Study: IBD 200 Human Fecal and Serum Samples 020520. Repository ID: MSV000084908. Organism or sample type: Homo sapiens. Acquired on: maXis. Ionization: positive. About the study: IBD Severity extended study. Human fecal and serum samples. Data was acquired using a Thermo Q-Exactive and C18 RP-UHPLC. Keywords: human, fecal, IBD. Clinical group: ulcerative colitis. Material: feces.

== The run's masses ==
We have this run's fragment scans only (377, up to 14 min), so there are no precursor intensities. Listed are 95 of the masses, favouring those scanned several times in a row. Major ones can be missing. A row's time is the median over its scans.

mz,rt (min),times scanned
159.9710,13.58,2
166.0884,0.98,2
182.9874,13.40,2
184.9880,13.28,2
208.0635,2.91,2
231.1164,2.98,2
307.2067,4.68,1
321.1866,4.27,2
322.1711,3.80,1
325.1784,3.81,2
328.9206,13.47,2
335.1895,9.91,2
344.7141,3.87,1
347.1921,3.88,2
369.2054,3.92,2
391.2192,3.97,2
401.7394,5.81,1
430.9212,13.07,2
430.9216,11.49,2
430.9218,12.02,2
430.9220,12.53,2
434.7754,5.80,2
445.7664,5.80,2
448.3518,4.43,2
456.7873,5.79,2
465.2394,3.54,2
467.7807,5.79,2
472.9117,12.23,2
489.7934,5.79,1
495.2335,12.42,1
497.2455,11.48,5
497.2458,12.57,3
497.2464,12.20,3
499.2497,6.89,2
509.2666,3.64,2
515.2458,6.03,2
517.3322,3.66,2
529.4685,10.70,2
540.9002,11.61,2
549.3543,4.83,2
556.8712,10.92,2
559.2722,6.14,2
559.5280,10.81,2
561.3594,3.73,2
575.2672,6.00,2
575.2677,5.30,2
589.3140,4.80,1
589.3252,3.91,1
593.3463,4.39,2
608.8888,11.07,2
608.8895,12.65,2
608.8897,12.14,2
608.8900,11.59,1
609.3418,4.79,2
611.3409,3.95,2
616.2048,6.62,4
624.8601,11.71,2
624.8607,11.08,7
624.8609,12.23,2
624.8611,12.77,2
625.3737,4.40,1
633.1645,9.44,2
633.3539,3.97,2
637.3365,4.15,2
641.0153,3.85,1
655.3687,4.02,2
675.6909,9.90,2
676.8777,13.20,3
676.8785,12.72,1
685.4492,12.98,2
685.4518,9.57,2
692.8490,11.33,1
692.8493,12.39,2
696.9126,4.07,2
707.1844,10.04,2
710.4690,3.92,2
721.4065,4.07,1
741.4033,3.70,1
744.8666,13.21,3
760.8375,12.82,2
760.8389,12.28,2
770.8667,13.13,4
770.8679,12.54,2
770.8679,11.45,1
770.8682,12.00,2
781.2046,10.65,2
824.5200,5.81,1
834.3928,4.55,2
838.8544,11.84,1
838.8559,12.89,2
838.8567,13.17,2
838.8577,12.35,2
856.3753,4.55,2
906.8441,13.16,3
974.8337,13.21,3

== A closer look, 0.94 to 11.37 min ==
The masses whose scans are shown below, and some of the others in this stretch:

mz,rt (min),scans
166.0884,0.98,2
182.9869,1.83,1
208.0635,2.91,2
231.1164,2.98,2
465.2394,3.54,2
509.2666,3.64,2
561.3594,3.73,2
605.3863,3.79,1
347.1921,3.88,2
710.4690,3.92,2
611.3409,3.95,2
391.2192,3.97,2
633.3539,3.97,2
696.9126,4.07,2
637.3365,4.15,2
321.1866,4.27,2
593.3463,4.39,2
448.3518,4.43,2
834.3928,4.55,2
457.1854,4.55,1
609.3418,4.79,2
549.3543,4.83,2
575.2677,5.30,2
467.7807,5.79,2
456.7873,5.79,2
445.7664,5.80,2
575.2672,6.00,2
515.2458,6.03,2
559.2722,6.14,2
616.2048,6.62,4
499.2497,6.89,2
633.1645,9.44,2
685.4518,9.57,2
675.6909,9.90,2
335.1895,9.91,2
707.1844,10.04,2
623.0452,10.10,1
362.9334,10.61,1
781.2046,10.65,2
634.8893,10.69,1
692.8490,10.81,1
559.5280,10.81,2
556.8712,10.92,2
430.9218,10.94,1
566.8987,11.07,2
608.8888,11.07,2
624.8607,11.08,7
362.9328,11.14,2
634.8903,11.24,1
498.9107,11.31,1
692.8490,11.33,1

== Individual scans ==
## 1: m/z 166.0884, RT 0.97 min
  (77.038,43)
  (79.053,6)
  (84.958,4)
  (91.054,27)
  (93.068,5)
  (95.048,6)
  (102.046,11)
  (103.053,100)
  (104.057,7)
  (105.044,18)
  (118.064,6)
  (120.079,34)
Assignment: [M+H]+ of C9H11NO2; best candidate, uncertain: Phenylalanine, NC(Cc1ccccc1)C(=O)O.
Peaks: 120.079 C8H10N+ loss of CH2O2; 118.064 C8H8N+ loss of CH4O2; 103.053 C8H7+ loss of CH5NO2; 95.048 C6H7O+ loss of C3H5NO; 93.068 C7H9+ loss of C2H3NO2; 91.054 C7H7+ loss of C2H5NO2; 79.053 C6H7+ loss of C3H5NO2; 77.038 C6H5+ loss of C3H7NO2
Chance of each structure for C9H11NO2 [M+H]+: Phenylalanine, NC(Cc1ccccc1)C(=O)O, p=0.67; not listed, p=0.33

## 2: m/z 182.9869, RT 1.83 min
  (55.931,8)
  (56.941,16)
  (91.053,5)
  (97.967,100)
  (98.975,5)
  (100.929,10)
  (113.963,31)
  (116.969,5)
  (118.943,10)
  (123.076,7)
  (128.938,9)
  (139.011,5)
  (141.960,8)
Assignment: Likely inorganic or metal-containing ion.

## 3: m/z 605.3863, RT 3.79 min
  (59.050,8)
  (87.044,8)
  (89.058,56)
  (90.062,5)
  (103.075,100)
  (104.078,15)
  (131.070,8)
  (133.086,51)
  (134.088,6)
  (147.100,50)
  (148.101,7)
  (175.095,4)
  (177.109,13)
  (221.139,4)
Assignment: Best ion formula, uncertain: C33H53N2O8+.
Peaks: 175.095 C8H15O4+; 147.100 C7H15O3+; 131.070 C6H11O3+; 103.075 C5H11O2+; 87.044 C4H7O2+; 59.050 C3H7O+

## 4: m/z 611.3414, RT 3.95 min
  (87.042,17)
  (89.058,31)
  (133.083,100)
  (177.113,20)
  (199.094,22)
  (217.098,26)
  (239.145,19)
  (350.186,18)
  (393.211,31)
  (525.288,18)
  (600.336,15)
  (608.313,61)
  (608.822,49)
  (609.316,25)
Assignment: Best ion formula, uncertain: C33H47N4O7+. A better scan would help confirm this.
Peaks: 393.211 C19H29N4O5+; 350.186 C21H24N3O2+; 239.145 C17H19O+; 217.098 C12H13N2O2+; 199.094 C5H15N2O6+

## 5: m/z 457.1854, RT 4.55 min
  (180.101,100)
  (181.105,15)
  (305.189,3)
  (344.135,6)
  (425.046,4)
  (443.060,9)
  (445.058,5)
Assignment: Best ion formula, uncertain: C24H26N4NaO4+. This ion alone may not settle the call.

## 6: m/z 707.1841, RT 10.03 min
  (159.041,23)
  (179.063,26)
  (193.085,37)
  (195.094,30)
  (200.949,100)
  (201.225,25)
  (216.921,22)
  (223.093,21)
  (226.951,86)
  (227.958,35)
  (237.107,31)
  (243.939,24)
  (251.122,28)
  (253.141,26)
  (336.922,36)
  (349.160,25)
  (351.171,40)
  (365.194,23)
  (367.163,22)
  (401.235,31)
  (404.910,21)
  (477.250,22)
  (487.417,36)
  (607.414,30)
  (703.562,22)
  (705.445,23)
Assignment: Best ion formula, uncertain: C30H36NaO18+. This ion alone may not settle the call.

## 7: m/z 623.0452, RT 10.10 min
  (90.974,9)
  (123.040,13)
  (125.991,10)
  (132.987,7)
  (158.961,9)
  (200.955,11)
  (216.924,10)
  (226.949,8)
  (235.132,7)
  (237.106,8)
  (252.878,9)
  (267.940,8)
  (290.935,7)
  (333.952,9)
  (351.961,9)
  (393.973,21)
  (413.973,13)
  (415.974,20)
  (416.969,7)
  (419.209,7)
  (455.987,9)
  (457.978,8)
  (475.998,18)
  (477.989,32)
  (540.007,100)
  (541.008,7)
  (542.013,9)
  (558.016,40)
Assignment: Likely inorganic or metal-containing ion. A better scan would help confirm this.

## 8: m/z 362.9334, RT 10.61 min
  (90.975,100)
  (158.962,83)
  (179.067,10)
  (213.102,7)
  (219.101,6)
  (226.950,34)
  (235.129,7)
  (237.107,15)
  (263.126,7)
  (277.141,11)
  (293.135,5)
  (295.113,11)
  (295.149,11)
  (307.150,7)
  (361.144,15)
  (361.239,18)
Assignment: Likely inorganic or metal-containing ion.

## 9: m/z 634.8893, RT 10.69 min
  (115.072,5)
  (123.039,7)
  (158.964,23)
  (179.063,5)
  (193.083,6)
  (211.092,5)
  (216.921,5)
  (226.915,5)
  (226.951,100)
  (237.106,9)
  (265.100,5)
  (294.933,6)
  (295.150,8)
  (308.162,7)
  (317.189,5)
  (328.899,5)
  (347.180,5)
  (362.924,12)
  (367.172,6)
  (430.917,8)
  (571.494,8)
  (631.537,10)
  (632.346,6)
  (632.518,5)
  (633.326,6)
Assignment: Likely inorganic or metal-containing ion. A better scan would help confirm this.

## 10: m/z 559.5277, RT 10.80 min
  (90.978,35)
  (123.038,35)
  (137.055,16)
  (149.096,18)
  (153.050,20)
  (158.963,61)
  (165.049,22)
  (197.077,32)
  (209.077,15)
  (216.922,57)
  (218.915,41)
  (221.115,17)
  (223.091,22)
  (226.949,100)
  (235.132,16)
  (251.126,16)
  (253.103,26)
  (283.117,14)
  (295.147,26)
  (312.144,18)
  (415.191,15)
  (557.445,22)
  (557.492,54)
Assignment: Likely inorganic or metal-containing ion. A better scan would help confirm this.

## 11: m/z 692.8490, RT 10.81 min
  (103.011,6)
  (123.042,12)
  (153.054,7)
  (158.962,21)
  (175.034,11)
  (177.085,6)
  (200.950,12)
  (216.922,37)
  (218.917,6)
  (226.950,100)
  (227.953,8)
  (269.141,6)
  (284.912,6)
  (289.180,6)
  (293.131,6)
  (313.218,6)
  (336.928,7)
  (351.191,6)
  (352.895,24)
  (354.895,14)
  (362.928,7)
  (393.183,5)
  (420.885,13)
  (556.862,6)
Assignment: Likely inorganic or metal-containing ion.

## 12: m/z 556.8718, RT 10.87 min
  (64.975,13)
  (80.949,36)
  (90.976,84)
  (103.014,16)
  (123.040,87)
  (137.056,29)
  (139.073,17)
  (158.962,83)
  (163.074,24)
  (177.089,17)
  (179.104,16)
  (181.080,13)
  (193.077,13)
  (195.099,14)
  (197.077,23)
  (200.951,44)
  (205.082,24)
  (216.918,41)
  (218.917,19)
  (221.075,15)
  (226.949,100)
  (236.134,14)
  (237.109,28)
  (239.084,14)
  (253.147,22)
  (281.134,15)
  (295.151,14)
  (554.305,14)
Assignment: Likely inorganic or metal-containing ion. A better scan would help confirm this.

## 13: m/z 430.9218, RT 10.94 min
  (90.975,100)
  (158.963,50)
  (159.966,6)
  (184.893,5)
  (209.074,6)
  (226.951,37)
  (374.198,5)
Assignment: Likely inorganic or metal-containing ion.

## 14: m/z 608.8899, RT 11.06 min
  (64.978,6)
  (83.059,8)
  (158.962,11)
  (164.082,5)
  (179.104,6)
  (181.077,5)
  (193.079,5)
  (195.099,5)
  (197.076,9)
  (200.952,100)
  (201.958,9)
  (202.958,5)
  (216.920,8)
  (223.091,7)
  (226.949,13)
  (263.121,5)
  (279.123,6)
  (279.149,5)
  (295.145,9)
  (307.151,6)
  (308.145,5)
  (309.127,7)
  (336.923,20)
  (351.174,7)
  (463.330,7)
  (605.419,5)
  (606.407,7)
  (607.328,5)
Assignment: Likely inorganic or metal-containing ion. A better scan would help confirm this.

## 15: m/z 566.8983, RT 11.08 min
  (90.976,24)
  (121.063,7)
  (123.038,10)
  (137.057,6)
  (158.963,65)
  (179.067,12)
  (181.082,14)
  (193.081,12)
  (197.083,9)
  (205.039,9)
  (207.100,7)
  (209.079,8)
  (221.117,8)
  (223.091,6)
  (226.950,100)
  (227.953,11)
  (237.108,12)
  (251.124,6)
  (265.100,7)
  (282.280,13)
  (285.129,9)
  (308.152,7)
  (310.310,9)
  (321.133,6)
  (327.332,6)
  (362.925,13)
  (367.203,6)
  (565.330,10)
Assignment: Likely inorganic or metal-containing ion. A better scan would help confirm this.

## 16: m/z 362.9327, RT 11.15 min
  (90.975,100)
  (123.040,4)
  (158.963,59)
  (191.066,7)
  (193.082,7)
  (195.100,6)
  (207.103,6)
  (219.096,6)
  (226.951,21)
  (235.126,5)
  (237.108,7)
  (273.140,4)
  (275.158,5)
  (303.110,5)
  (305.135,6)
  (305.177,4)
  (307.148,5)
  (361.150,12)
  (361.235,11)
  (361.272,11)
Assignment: Likely inorganic or metal-containing ion.

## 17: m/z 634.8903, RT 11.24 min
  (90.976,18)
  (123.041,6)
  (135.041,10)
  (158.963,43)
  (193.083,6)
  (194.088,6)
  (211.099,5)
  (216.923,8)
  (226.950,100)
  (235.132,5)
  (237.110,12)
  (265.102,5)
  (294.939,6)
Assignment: Likely inorganic or metal-containing ion.

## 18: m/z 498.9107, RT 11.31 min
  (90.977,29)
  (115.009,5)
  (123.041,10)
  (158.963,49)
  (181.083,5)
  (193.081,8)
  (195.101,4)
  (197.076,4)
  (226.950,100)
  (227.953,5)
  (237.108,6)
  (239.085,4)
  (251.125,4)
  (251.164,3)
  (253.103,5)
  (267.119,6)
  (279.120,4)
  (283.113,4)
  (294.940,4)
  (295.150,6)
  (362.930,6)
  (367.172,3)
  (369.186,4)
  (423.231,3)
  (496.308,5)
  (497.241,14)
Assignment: Likely inorganic or metal-containing ion. A better scan would help confirm this.

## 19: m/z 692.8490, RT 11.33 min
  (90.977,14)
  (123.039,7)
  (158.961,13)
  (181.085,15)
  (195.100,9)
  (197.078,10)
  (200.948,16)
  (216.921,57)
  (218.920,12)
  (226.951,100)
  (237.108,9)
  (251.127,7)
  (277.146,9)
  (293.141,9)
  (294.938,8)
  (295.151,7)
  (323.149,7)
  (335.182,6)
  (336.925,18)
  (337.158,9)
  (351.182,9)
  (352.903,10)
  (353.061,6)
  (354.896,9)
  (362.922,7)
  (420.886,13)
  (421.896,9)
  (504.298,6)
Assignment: Likely inorganic or metal-containing ion. A better scan would help confirm this.

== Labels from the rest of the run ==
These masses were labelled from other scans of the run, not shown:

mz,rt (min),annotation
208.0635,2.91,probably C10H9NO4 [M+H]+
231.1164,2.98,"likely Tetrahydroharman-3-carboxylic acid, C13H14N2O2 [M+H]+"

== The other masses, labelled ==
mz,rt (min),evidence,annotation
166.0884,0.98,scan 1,"tentatively Phenylalanine, C9H11NO2 [M+H]+"
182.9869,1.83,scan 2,probably an inorganic or metal-containing ion
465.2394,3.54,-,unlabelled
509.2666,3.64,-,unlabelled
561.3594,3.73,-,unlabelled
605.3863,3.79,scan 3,tentatively C33H53N2O8+
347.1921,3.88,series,"likely a PEG-type polymer or detergent, one of a series 44.026 Da apart in neutral mass"
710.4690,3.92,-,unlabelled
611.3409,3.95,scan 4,tentatively C33H47N4O7+
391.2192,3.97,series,"likely a PEG-type polymer or detergent, one of a series 44.026 Da apart in neutral mass"
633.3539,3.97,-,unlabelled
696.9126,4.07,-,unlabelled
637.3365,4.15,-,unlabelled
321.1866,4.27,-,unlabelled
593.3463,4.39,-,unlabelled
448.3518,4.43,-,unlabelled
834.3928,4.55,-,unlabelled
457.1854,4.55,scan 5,tentatively C24H26N4NaO4+
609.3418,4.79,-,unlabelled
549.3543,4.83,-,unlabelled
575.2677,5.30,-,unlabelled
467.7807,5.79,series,"likely a PEG-type polymer or detergent, one of a series 44.026 Da apart in neutral mass"
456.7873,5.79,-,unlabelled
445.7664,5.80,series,"likely a PEG-type polymer or detergent, one of a series 44.026 Da apart in neutral mass"
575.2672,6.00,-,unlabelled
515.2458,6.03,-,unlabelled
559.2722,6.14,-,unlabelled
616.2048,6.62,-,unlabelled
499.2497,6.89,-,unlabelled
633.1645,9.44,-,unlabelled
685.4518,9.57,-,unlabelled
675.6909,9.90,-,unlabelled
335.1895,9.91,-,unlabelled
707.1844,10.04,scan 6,tentatively C30H36NaO18+
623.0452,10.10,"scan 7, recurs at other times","probably an inorganic or metal-containing ion (perhaps background, or a peak's tail)"
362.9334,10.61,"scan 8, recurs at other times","probably an inorganic or metal-containing ion (perhaps background, or a peak's tail)"
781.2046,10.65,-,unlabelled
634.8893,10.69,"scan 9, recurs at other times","probably an inorganic or metal-containing ion (perhaps background, or a peak's tail)"
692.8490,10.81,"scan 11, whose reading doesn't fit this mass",unlabelled
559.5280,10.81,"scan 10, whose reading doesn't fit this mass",unlabelled
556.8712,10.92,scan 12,probably an inorganic or metal-containing ion
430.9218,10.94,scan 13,probably an inorganic or metal-containing ion
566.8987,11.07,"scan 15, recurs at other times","probably an inorganic or metal-containing ion (perhaps background, or a peak's tail)"
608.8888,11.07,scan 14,probably an inorganic or metal-containing ion
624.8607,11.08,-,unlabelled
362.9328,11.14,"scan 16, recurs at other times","probably an inorganic or metal-containing ion (perhaps background, or a peak's tail)"
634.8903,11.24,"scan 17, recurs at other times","probably an inorganic or metal-containing ion (perhaps background, or a peak's tail)"
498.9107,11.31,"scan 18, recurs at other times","probably an inorganic or metal-containing ion (perhaps background, or a peak's tail)"
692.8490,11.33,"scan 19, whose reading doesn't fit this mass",unlabelled